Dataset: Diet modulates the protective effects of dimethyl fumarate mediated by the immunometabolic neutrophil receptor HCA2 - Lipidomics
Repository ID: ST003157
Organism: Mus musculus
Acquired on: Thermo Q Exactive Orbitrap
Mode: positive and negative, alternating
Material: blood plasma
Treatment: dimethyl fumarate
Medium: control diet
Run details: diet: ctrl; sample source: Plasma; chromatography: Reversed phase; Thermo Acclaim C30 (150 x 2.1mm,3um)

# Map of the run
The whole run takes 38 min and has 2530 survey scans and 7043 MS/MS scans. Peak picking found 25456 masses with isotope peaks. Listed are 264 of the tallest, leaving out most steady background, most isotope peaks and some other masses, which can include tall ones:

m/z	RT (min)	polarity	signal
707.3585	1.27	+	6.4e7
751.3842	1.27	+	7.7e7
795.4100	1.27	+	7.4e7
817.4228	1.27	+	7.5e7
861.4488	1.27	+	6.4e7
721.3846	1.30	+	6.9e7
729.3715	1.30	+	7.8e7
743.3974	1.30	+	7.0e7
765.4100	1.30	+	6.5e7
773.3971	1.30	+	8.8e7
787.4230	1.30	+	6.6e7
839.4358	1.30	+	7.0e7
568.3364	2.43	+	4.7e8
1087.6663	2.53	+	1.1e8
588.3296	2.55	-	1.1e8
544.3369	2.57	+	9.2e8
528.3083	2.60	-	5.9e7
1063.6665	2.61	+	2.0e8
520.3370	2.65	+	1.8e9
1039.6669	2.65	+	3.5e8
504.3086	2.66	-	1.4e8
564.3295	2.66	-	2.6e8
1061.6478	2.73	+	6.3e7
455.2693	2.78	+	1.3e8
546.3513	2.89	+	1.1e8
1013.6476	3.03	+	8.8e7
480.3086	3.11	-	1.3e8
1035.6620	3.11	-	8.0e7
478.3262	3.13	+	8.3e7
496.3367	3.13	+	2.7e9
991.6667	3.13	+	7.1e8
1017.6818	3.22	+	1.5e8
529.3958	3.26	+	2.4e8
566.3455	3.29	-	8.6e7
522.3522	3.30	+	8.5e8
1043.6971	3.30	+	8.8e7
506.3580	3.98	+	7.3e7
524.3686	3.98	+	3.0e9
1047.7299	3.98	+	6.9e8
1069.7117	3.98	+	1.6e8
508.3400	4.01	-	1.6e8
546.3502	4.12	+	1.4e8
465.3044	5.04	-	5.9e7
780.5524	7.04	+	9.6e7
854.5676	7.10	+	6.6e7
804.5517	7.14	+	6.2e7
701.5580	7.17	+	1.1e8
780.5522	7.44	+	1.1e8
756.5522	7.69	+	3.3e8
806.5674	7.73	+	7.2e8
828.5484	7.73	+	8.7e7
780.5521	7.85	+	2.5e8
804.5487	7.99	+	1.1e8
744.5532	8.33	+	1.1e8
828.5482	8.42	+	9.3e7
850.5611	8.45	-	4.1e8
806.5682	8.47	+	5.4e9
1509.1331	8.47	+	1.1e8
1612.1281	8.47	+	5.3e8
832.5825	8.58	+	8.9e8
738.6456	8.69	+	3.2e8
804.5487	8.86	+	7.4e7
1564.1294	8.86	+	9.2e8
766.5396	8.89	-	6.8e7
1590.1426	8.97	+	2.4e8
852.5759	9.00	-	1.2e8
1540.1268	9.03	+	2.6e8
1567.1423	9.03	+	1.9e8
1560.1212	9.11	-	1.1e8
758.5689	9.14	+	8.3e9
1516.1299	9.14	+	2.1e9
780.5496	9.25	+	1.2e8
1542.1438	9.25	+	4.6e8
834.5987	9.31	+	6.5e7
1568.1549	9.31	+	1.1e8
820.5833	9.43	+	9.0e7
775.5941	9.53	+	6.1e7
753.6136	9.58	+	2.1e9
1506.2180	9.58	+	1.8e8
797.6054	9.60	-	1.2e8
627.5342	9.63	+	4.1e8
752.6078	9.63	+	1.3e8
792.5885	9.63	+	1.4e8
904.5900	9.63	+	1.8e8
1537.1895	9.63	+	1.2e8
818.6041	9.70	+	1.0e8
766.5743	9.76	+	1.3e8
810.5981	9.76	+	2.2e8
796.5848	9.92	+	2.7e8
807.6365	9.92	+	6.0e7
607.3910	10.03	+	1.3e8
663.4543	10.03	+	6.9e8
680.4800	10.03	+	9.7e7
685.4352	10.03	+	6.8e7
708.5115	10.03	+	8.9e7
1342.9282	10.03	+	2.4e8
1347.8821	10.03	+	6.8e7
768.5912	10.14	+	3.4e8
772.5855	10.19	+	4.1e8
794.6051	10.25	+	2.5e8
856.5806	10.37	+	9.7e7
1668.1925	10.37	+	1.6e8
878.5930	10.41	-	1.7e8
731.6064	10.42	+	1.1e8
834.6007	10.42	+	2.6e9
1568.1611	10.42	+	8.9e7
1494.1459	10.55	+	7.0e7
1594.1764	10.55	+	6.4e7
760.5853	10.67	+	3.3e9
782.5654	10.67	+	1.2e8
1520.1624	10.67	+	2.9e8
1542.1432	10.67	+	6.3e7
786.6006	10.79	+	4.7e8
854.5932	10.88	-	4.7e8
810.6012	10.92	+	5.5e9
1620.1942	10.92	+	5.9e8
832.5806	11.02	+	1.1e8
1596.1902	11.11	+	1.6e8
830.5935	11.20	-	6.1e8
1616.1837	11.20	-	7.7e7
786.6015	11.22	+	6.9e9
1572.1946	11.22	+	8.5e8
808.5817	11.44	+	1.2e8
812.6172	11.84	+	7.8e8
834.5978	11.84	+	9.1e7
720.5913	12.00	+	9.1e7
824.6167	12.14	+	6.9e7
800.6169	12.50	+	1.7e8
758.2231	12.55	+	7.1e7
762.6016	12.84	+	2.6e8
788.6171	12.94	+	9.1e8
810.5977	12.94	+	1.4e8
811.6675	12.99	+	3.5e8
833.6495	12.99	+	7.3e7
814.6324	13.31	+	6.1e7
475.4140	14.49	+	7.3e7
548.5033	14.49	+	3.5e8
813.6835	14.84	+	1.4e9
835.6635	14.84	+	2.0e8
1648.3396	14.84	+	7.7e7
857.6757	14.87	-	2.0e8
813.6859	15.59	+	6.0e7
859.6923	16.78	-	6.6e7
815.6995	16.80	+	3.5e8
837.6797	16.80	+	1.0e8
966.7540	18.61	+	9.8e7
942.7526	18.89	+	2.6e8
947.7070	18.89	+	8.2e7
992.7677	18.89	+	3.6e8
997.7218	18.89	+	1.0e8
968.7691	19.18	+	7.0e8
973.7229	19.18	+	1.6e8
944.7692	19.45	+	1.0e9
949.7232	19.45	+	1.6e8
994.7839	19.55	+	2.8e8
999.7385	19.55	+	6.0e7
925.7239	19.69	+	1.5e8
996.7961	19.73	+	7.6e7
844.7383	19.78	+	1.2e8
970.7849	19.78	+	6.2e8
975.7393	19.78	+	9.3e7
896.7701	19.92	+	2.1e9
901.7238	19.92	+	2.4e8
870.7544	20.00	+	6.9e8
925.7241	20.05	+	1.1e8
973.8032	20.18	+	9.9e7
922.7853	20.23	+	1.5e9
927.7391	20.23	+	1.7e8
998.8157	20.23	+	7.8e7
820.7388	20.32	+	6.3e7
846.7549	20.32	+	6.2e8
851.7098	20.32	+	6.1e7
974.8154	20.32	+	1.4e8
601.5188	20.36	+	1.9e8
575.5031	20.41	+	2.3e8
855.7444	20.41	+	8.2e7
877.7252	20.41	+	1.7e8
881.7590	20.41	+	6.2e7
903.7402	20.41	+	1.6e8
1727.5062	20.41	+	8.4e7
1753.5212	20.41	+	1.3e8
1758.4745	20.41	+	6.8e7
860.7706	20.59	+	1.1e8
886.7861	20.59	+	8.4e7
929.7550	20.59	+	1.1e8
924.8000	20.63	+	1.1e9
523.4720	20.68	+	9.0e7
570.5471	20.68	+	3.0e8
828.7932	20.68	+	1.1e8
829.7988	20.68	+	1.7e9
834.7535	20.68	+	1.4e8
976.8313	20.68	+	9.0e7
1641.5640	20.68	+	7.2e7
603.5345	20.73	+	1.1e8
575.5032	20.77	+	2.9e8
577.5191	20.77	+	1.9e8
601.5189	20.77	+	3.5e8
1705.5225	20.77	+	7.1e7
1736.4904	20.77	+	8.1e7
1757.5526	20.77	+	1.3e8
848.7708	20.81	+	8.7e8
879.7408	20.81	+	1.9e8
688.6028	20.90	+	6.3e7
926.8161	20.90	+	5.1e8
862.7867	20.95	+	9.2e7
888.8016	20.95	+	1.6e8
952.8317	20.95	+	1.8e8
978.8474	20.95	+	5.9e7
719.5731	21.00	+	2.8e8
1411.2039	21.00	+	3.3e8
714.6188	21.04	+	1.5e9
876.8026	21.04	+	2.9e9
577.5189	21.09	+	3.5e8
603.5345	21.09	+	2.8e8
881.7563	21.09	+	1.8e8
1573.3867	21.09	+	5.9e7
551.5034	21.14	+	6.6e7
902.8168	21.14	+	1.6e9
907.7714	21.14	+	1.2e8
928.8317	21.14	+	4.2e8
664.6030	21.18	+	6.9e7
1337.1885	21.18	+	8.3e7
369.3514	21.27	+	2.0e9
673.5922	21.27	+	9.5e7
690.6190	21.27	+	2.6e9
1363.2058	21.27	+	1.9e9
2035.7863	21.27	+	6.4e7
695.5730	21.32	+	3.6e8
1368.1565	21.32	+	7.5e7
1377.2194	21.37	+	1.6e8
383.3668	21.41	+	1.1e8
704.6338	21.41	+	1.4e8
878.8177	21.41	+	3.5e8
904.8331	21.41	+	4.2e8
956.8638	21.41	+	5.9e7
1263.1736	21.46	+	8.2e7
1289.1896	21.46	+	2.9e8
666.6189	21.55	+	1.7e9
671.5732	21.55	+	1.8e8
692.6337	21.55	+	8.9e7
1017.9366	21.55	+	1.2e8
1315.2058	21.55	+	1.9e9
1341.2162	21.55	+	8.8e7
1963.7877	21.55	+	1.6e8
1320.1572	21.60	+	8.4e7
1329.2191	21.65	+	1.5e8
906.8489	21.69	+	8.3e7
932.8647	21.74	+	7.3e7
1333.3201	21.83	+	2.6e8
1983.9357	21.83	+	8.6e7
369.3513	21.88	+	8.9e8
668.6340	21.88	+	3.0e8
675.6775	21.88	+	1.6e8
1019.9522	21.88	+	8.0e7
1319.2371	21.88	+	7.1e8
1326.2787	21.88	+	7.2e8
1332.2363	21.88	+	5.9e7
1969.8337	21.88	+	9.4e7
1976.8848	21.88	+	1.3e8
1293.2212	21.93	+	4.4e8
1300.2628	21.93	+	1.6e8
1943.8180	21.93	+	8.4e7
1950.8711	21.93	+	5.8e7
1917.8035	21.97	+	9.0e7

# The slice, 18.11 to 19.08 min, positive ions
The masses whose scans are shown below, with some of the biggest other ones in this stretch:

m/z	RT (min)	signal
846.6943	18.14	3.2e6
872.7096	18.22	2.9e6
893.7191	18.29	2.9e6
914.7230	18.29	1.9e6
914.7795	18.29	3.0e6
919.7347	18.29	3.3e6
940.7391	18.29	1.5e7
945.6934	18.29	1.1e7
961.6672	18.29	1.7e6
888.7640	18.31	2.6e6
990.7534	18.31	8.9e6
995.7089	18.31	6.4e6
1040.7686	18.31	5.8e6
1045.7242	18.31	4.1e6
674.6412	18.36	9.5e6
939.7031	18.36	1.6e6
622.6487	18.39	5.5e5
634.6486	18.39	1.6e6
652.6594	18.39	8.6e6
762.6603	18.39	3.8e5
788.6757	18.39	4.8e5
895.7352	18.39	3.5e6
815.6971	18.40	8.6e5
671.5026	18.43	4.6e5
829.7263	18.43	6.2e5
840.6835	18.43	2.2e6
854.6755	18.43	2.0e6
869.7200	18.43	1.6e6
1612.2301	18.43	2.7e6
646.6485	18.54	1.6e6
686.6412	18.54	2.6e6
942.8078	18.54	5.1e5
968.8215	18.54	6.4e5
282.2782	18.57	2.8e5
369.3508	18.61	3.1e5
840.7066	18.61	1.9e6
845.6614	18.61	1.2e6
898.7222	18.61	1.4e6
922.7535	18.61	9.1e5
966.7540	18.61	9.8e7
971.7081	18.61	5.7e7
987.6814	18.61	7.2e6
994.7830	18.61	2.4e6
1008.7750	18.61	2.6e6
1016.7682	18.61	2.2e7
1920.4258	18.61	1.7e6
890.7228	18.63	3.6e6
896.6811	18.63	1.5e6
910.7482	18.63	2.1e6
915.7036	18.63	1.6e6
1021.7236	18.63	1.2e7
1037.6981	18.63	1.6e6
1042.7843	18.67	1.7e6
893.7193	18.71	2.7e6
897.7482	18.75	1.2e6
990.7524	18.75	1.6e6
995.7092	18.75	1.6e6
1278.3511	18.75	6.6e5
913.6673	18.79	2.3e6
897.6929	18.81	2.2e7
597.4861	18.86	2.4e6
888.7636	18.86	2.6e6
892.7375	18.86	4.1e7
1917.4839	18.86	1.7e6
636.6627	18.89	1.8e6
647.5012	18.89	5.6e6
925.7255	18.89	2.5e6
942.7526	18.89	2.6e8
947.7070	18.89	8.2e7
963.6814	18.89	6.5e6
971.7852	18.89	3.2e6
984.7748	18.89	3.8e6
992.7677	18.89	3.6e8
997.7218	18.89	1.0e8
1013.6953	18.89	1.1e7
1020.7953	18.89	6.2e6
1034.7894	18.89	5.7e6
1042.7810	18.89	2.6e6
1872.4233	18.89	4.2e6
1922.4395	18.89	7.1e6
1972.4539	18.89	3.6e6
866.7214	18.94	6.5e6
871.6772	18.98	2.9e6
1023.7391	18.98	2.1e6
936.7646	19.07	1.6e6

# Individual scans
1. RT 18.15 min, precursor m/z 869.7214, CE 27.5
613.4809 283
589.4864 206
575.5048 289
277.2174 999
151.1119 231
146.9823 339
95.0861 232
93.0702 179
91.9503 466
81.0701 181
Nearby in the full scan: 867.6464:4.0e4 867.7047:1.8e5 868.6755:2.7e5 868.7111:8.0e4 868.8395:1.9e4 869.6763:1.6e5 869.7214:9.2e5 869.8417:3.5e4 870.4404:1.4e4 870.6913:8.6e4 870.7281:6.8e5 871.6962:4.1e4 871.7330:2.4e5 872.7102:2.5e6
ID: Ion formula probably C53H98NaO7+.
Assigned peaks:
  81.0701: C6H9+
  93.0702: C7H9+
  95.0861: C7H11+
  151.1119: C10H15O+
  277.2174: C18H29O2+
  613.4809: C37H66NaO5+

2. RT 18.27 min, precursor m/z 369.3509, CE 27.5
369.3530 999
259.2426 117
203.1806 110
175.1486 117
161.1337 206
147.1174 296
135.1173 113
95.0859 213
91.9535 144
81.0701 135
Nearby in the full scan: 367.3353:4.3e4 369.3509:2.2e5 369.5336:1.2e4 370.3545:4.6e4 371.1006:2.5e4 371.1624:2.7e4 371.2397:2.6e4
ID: Ion formula probably C27H45+. Confidence 0.85.
Candidates, with the chance of each:
  5beta-cholestane-3alpha,7alpha-diol, CC(C)CCCC(C)C1CCC2C3C(O)CC4CC(O)CCC4(C)C3CCC12C as [M+H-2H2O]+ 7%
  Cholesterol, CC(C)CCCC(C)C1CCC2C3CC=C4CC(O)CCC4(C)C3CCC12C as [M+H-H2O]+ 6%
  CC(C)CCCC(C)C1CCC2C3CCC4CC(O)CC(O)C4(C)C3CCC12C as [M+H-2H2O]+ 6%
  5-beta-cholestan-3-beta,6-beta-diol, CC(C)CCCC(C)C1CCC2C3CC(O)C4CC(O)CCC4(C)C3CCC12C as [M+H-2H2O]+ 5%
  5alpha-Hydroxycholesterol, CC(C)CCCC(C)C1CCC2C3CCC4(O)CC(O)CCC4(C)C3CCC12C as [M+H-2H2O]+ 4%
  none of these 72%
Assigned peaks:
  81.0701: C6H9+
  95.0859: C7H11+
  135.1173: C10H15+
  147.1174: C11H15+
  161.1337: C12H17+
  175.1486: C13H19+
  203.1806: C15H23+
  259.2426: C19H31+
  369.3530: precursor

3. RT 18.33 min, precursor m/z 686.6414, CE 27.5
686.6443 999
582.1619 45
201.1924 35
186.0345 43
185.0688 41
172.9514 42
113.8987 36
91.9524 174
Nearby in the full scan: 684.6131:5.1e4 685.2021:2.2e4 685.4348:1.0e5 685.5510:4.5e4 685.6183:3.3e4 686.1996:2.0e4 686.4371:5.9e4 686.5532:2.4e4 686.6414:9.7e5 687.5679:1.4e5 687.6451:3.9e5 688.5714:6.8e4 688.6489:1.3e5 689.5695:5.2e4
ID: Ion formula probably C43H85NNaO3+. This ion alone may not settle the call.

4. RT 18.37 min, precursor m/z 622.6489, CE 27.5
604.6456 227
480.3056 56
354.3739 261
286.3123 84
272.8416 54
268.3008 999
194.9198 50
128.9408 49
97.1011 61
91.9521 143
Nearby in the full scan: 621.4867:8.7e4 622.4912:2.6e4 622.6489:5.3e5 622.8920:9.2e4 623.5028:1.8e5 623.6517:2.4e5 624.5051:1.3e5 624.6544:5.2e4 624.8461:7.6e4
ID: Likely formula C41H83NO2 ([M+H]+, ion C41H84NO2+). Confidence 0.96.
Candidates for C41H83NO2 [M+H]+, with the chance of each:
  CCCCCCCCCCCCCCCCCCCCCCC(=O)NC(C)C(O)CCCCCCCCCCCCCCC (in silico) 19%
  none of these 81%
Assigned peaks:
  97.1011: C7H13+
  268.3008: C18H38N+
  286.3123: C18H40NO+
  354.3739: C23H48NO+
  604.6456: C41H82NO+ (H2O lost)

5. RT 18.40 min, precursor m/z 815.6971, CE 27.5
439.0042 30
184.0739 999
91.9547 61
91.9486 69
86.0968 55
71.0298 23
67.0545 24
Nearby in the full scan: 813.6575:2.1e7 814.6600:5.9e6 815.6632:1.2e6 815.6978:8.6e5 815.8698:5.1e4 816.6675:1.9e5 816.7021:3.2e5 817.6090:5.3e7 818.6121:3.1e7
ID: Likely formula C47H95N2O6P ([M+H]+, ion C47H96N2O6P+). Confidence 0.88. The spectrum may be mixed.
Assigned peaks:
  86.0968: C5H12N+
  184.0739: C5H15NO4P+

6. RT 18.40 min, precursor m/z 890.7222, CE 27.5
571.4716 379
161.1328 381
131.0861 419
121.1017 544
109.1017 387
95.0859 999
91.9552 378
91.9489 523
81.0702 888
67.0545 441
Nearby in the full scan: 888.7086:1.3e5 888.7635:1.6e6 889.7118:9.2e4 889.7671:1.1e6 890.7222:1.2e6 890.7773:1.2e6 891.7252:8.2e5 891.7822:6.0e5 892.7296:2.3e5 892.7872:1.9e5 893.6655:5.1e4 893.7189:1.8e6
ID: Ion formula probably C57H96NO6+. Confidence 0.78. The spectrum may be mixed.
Assigned peaks:
  67.0545: C5H7+
  81.0702: C6H9+
  95.0859: C7H11+
  109.1017: C8H13+
  121.1017: C9H13+
  131.0861: C10H11+
  161.1328: C12H17+
  571.4716: C37H63O4+

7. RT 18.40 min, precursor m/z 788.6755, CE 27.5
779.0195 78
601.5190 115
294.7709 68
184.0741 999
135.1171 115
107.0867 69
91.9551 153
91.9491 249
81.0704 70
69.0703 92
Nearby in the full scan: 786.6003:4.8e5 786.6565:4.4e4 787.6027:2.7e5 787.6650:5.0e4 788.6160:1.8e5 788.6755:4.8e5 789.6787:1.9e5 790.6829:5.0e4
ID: Fragments with one fitting formula: 135.1171 C10H15+, 107.0867 C8H11+, 81.0704 C6H9+, 69.0703 C5H9+.

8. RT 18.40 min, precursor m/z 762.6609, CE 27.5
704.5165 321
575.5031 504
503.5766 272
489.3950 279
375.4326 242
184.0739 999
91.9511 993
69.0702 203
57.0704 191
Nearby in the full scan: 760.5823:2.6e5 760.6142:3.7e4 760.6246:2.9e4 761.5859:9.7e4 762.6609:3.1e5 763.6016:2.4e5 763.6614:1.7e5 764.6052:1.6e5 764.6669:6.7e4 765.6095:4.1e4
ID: Fragments with one fitting formula: 69.0702 C5H9+, 57.0704 C4H9+.

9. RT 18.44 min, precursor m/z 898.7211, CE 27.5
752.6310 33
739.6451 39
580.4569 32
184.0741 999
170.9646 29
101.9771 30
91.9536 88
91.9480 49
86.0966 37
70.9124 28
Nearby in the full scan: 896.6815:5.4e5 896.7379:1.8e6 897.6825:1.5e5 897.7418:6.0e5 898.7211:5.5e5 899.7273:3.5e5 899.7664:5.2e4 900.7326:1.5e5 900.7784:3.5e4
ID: phosphatidylcholine; PC 44:2; C52H100NO8P; [M+H]+.
Assigned peaks:
  184.0741: C5H15NO4P+

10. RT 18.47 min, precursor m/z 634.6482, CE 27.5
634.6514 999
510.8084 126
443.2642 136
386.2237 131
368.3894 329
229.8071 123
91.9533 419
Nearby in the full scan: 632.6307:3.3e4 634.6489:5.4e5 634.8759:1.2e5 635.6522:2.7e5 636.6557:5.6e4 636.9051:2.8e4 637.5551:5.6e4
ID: Ion formula probably C42H84NO2+.

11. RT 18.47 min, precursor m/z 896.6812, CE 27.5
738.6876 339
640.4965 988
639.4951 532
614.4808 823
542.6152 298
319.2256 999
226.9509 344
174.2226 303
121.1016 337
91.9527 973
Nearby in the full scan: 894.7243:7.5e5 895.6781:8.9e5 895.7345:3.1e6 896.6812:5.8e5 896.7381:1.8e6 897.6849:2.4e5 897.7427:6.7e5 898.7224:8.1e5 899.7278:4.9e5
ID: Fragments with one fitting formula: 121.1016 C9H13+. The spectrum may be mixed.

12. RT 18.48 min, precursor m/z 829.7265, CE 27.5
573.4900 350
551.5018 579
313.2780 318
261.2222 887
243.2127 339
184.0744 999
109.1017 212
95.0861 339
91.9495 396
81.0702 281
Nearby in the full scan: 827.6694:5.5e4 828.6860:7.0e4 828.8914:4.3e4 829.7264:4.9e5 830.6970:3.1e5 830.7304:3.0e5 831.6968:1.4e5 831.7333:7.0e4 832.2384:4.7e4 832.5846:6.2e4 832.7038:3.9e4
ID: Fragments with one fitting formula: 109.1017 C8H13+, 95.0861 C7H11+, 81.0702 C6H9+. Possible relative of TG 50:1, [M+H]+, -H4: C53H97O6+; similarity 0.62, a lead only.

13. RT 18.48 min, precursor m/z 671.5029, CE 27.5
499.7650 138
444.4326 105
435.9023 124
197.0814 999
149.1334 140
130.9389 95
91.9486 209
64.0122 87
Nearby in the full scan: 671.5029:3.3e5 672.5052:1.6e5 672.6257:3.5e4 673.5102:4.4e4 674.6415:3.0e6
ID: Fragments with one fitting formula: 149.1334 C11H17+. Tentative formulas, best first: C45H67O4+, score 0.16.

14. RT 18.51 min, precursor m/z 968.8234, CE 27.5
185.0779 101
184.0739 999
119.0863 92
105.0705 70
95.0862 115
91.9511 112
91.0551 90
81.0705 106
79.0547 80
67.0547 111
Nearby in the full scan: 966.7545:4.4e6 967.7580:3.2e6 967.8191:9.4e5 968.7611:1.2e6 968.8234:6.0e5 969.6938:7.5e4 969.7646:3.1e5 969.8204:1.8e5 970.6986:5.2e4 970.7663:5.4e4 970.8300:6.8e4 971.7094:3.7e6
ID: Fragments with one fitting formula: 119.0863 C9H11+, 105.0705 C8H9+, 95.0862 C7H11+, 91.0551 C7H7+, 81.0705 C6H9+, 79.0547 C6H7+, 67.0547 C5H7+. The spectrum may be mixed.

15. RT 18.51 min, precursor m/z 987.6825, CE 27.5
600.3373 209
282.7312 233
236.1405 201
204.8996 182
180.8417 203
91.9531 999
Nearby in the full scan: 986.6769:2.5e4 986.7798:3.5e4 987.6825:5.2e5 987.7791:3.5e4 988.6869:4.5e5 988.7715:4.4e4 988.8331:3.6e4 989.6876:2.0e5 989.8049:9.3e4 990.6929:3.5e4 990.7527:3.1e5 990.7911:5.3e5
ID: Ion formula probably C63H96KO6+. This ion alone may not settle the call. Much of the strong signal is not assigned to this ion.

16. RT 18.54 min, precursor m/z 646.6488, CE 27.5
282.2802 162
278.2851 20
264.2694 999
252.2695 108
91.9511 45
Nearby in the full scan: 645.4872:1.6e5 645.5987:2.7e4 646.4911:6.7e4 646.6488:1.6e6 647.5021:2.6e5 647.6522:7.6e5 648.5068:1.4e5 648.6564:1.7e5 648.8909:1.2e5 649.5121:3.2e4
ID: Lipid: Cer 18:1;O2/25:0 (C43H85NO3, [M+H-H2O]+). Double-bond positions are not determined.
Assigned peaks:
  252.2695: C17H34N+
  264.2694: C18H34N+
  282.2802: C18H36NO+

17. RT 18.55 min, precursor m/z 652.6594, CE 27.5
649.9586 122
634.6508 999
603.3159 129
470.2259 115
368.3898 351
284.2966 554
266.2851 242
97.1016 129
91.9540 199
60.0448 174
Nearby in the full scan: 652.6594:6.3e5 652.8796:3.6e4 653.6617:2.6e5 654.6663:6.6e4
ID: Likely formula C42H85NO3 ([M+H]+, ion C42H86NO3+). Confidence 0.97.
Assigned peaks:
  60.0448: C2H6NO+
  97.1016: C7H13+
  266.2851: C18H36N+
  284.2966: C18H38NO+
  368.3898: C24H50NO+
  634.6508: C42H84NO2+ (H2O lost)

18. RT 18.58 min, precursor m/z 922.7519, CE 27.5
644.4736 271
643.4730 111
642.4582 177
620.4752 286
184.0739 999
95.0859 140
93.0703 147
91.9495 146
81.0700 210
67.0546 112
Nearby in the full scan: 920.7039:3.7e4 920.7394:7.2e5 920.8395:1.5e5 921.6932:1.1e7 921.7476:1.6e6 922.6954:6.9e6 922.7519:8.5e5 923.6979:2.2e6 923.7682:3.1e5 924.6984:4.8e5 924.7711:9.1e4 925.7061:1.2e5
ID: Fragments with one fitting formula: 95.0859 C7H11+, 93.0703 C7H9+, 81.0700 C6H9+, 67.0546 C5H7+. The spectrum may be mixed.

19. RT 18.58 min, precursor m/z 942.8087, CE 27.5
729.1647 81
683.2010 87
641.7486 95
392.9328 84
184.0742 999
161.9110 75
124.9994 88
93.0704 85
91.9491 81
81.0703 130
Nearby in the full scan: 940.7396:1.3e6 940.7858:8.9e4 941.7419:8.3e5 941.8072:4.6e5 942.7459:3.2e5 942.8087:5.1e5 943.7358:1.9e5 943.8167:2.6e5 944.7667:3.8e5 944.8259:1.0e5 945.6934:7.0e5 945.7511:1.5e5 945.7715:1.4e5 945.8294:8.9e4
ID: Fragments with one fitting formula: 93.0704 C7H9+, 81.0703 C6H9+.

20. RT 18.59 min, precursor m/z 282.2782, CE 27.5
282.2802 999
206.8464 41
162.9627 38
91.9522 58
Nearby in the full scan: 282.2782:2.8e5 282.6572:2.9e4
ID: Ion formula probably C18H36NO+.

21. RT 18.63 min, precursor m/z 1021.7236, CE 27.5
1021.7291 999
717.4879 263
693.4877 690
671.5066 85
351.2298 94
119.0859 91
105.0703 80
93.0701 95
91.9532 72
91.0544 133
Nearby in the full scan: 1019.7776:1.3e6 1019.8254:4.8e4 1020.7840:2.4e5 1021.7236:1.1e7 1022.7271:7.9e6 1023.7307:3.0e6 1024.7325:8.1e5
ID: Ion formula probably C67H98NaO6+.
Assigned peaks:
  91.0544: C7H7+
  93.0701: C7H9+
  105.0703: C8H9+
  119.0859: C9H11+
  351.2298: C22H32NaO2+
  1021.7291: precursor

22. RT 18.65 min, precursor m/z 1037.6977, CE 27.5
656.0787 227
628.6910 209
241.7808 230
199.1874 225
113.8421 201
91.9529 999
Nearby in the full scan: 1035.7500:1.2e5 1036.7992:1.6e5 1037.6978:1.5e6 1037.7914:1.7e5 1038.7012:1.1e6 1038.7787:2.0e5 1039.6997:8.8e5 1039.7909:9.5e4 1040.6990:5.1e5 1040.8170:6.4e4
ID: Elutes with scan 21, and the two masses fit one molecule, C67H98O6, as [M+Na]+ there and [M+K]+ here. That would make the ion C67H98KO6+.

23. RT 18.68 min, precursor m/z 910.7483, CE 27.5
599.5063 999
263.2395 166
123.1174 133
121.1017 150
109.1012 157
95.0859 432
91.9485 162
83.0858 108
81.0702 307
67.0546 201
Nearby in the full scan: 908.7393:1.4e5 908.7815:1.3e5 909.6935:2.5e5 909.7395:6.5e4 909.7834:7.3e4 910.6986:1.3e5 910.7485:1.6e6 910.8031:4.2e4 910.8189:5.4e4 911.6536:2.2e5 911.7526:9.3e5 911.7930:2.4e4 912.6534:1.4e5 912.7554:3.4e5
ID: Ion formula probably C57H100NO7+.
Assigned peaks:
  67.0546: C5H7+
  81.0702: C6H9+
  83.0858: C6H11+
  95.0859: C7H11+
  109.1012: C8H13+
  121.1017: C9H13+
  123.1174: C9H15+
  263.2395: C18H31O+
  599.5063: C39H67O4+

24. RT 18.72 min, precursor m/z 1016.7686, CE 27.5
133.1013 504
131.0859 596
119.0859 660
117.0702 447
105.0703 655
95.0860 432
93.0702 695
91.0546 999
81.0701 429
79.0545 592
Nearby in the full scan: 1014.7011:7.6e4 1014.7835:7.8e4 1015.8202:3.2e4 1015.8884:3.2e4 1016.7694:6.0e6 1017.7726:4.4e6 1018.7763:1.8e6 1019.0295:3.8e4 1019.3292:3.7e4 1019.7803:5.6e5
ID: Elutes with scan 21, and the two masses fit one molecule, C67H98O6, as [M+Na]+ there and [M+NH4]+ here. That would make the ion C67H102NO6+.
Assigned peaks:
  79.0545: C6H7+
  81.0701: C6H9+
  91.0546: C7H7+
  93.0702: C7H9+
  95.0860: C7H11+
  105.0703: C8H9+
  117.0702: C9H9+
  119.0859: C9H11+
  131.0859: C10H11+
  133.1013: C10H13+

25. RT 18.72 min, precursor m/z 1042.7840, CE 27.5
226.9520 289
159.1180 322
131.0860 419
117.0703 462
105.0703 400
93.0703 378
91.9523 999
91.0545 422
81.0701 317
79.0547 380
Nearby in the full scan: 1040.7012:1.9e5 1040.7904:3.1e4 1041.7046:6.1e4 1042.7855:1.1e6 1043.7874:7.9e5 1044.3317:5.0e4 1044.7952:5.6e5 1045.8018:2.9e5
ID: Fragments with one fitting formula: 159.1180 C12H15+, 131.0860 C10H11+, 117.0703 C9H9+, 105.0703 C8H9+, 93.0703 C7H9+, 91.0545 C7H7+, 81.0701 C6H9+, 79.0547 C6H7+.

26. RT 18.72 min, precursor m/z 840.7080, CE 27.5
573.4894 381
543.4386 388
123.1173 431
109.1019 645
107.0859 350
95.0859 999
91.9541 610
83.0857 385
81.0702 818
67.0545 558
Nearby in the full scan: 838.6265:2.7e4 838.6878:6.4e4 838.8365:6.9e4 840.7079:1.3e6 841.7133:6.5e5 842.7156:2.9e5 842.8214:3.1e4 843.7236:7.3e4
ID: Ion formula C53H94NO6+; adduct and structure open. Confidence 0.91.
Assigned peaks:
  67.0545: C5H7+
  81.0702: C6H9+
  83.0857: C6H11+
  95.0859: C7H11+
  107.0859: C8H11+
  109.1019: C8H13+
  123.1173: C9H15+
  543.4386: C35H59O4+
  573.4894: C37H65O4+

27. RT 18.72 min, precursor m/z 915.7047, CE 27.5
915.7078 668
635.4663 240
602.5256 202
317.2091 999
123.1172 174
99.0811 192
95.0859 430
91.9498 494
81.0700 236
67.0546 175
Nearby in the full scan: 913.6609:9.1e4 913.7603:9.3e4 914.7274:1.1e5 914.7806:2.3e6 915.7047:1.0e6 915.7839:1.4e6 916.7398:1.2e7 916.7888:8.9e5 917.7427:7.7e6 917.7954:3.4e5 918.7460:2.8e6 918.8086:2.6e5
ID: Ion formula probably C57H96NaO7+. The spectrum may be mixed.
Assigned peaks:
  67.0546: C5H7+
  81.0700: C6H9+
  95.0859: C7H11+
  99.0811: C6H11O+
  123.1172: C9H15+
  317.2091: C18H30NaO3+
  915.7078: precursor

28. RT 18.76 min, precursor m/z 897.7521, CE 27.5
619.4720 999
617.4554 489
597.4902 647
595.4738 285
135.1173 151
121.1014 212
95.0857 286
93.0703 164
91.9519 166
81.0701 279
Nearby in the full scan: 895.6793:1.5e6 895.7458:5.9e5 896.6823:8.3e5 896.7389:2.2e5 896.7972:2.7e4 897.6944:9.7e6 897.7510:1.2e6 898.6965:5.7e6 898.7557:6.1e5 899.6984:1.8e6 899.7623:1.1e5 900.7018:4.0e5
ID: Ion formula C55H102NaO7+; adduct and structure open. Confidence 0.92. The spectrum may be mixed.
Assigned peaks:
  81.0701: C6H9+
  93.0703: C7H9+
  95.0857: C7H11+
  121.1014: C9H13+
  135.1173: C10H15+
  595.4738: C37H64NaO4+
  597.4902: C37H66NaO4+

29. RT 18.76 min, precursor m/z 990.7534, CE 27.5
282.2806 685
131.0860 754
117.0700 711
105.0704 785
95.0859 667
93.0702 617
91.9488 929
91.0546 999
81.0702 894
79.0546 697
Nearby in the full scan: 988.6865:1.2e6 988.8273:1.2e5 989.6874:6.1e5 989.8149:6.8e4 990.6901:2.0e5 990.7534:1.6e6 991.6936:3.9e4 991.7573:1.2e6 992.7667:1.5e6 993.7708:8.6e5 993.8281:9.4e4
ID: Ion formula probably C65H100NO6+. Confidence 0.71.
Assigned peaks:
  79.0546: C6H7+
  81.0702: C6H9+
  91.0546: C7H7+
  93.0702: C7H9+
  95.0859: C7H11+
  105.0704: C8H9+
  117.0700: C9H9+
  131.0860: C10H11+
  282.2806: C18H36NO+

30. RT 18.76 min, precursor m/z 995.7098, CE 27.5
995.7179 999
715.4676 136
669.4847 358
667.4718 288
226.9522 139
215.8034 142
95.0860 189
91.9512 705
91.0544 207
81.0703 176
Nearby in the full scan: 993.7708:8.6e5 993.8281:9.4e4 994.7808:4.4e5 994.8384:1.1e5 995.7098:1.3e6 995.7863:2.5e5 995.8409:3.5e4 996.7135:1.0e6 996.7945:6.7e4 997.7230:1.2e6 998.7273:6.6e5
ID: Ion formula probably C65H96NaO6+. This ion alone may not settle the call. Confidence 0.74.
Assigned peaks:
  81.0703: C6H9+
  91.0544: C7H7+
  95.0860: C7H11+
  669.4847: C43H66NaO4+
  715.4676: C47H64NaO4+
  995.7179: precursor

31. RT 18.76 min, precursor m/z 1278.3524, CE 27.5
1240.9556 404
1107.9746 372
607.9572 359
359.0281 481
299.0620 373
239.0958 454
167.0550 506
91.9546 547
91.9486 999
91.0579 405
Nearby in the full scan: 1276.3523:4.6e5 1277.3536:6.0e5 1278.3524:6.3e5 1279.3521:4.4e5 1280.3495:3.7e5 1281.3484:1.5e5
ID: Likely siloxane background ion. A better scan would help confirm this. Confidence 0.93.

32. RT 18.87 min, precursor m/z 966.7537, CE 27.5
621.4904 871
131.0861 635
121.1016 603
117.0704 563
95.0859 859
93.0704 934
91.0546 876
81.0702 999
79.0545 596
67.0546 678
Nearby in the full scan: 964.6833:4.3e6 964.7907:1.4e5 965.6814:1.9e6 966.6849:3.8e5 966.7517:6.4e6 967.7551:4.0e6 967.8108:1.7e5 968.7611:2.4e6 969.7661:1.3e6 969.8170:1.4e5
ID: This mass peaks at the same time as that of scan 15, and together they fit one molecule, C63H96O6, as [M+K]+ there and [M+NH4]+ here. That would make the ion C63H100NO6+.
Assigned peaks:
  67.0546: C5H7+
  79.0545: C6H7+
  81.0702: C6H9+
  91.0546: C7H7+
  93.0704: C7H9+
  95.0859: C7H11+
  117.0704: C9H9+
  121.1016: C9H13+
  131.0861: C10H11+
  621.4904: C41H65O4+

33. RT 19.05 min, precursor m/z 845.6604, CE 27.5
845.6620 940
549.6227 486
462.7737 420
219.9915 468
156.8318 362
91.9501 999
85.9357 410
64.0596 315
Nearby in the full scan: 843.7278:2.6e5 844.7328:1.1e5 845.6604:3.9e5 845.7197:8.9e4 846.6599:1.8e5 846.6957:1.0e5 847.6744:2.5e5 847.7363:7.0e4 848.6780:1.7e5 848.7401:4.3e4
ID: Ion formula probably C53H90NaO6+. This ion alone may not settle the call. Much of the strong signal is not assigned to this ion.

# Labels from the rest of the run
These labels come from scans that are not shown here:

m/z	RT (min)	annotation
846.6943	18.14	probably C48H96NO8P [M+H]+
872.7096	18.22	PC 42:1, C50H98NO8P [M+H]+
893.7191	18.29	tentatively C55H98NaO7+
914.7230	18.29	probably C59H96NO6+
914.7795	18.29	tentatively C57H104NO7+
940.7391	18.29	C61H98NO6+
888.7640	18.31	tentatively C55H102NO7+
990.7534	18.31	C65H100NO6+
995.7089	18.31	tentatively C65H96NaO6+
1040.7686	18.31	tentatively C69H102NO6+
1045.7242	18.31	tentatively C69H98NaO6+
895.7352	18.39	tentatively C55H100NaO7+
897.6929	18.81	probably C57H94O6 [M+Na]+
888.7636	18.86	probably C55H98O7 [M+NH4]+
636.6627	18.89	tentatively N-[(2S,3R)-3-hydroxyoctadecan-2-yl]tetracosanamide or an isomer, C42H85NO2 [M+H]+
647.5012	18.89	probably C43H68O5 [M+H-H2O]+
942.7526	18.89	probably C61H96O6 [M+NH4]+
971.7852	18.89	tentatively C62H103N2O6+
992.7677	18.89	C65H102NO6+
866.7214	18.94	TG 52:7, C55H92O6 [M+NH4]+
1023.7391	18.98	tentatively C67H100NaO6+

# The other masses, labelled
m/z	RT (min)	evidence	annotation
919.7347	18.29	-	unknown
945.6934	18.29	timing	probably [M+Na]+ of the molecule that gives 940.7391 (C61H94O6)
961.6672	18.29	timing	probably [M+K]+ of the molecule that gives 940.7391 (C61H94O6)
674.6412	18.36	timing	probably [M+Na]+ of the molecule that gives 652.6594 (C42H85NO3)
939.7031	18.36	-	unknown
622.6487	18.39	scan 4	probably C41H83NO2 [M+H]+
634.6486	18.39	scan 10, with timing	C42H84NO2+, probably an in-source fragment of the molecule that gives 652.6594 (C42H85NO3)
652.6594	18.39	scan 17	probably C42H85NO3 [M+H]+
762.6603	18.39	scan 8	unknown
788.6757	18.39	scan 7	unknown
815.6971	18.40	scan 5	probably C47H95N2O6P [M+H]+ (the spectrum may be mixed)
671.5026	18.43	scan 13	unknown
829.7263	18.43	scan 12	unknown
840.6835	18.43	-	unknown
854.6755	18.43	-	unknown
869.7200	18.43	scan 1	tentatively C53H98NaO7+
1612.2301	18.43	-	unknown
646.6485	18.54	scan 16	Cer 18:1;O2/25:0, C43H85NO3 [M+H-H2O]+
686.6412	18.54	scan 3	tentatively C43H85NNaO3+
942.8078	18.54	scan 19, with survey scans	probably an isotope peak of 941.8032
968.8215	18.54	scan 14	unknown
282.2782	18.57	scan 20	tentatively C18H36NO+
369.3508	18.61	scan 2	tentatively C27H45+
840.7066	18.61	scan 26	C53H94NO6+
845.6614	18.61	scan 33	tentatively C53H90NaO6+ (the spectrum may be mixed)
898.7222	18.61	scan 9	PC 44:2, C52H100NO8P [M+H]+
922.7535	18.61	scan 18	unknown
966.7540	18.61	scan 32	probably C63H96O6 [M+NH4]+
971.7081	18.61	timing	probably [M+Na]+ of the molecule that gives 966.7540 (C63H96O6)
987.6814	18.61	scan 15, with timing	probably [M+K]+ of the molecule that gives 966.7540 (C63H96O6)
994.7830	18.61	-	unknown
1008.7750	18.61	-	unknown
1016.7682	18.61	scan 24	probably C67H98O6 [M+NH4]+
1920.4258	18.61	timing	probably [2M+Na]+ of the molecule that gives 966.7540 (C63H96O6)
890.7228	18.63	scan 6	tentatively C57H96NO6+ (the spectrum may be mixed)
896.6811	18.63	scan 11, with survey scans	probably an isotope peak of 895.6780
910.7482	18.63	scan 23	tentatively C57H100NO7+
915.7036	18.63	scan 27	tentatively C57H96NaO7+ (the spectrum may be mixed)
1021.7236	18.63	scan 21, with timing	probably [M+Na]+ of the molecule that gives 1016.7682 (C67H98O6)
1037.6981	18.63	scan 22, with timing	probably [M+K]+ of the molecule that gives 1016.7682 (C67H98O6)
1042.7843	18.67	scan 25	unknown
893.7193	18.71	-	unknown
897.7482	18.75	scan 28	C55H102NaO7+ (the spectrum may be mixed)
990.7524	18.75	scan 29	tentatively C65H100NO6+
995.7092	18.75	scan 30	tentatively C65H96NaO6+
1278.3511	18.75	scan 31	probably a siloxane background ion
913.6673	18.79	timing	probably [M+K]+ of the molecule that gives 897.6929 (C57H94O6)
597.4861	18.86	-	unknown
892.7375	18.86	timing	probably [M+NH4]+ of the molecule that gives 897.6929 (C57H94O6)
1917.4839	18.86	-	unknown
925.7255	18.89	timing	probably [M+H]+ of the molecule that gives 942.7526 (C61H96O6)
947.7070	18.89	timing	probably [M+Na]+ of the molecule that gives 942.7526 (C61H96O6)
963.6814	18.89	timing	probably [M+K]+ of the molecule that gives 942.7526 (C61H96O6)
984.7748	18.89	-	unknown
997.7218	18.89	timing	probably [M+Na]+ of the molecule that gives 992.7677 (C65H98O6)
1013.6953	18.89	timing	probably [M+K]+ of the molecule that gives 992.7677 (C65H98O6)
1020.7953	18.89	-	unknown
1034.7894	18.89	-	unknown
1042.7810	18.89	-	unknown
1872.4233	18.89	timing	probably [2M+Na]+ of the molecule that gives 942.7526 (C61H96O6)
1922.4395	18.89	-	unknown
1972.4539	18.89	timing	probably [2M+Na]+ of the molecule that gives 992.7677 (C65H98O6)
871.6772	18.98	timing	probably [M+Na]+ of the molecule that gives 866.7214 (TG 52:7)
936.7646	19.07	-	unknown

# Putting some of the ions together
- At 18.29 min, 3 masses probably come from one molecule, C61H94O6: 940.7391 [M+NH4]+, 945.6934 [M+Na]+ and 961.6672 [M+K]+.
- At 18.39 min, 3 masses probably come from one molecule, C42H85NO3: 652.6594 [M+H]+, 674.6412 [M+Na]+ and 634.6486 fragment.
- At 18.61 min, 4 masses probably come from one molecule, C63H96O6: 966.7540 [M+NH4]+, 971.7081 [M+Na]+, 987.6814 [M+K]+ and 1920.4258 [2M+Na]+.
- At 18.61 min, 3 masses probably come from one molecule, C67H98O6: 1016.7682 [M+NH4]+, 1021.7236 [M+Na]+ and 1037.6981 [M+K]+.
- At 18.81 min, 3 masses probably come from one molecule, C57H94O6: 897.6929 [M+Na]+, 892.7375 [M+NH4]+ and 913.6673 [M+K]+.
- At 18.89 min, 5 masses probably come from one molecule, C61H96O6: 942.7526 [M+NH4]+, 925.7255 [M+H]+, 947.7070 [M+Na]+, 963.6814 [M+K]+ and 1872.4233 [2M+Na]+.
- At 18.89 min, 4 masses probably come from one molecule, C65H98O6: 992.7677 [M+NH4]+, 997.7218 [M+Na]+, 1013.6953 [M+K]+ and 1972.4539 [2M+Na]+.
- At 18.94 min, 2 masses probably come from one molecule, TG 52:7 (C55H92O6): 866.7214 [M+NH4]+ and 871.6772 [M+Na]+.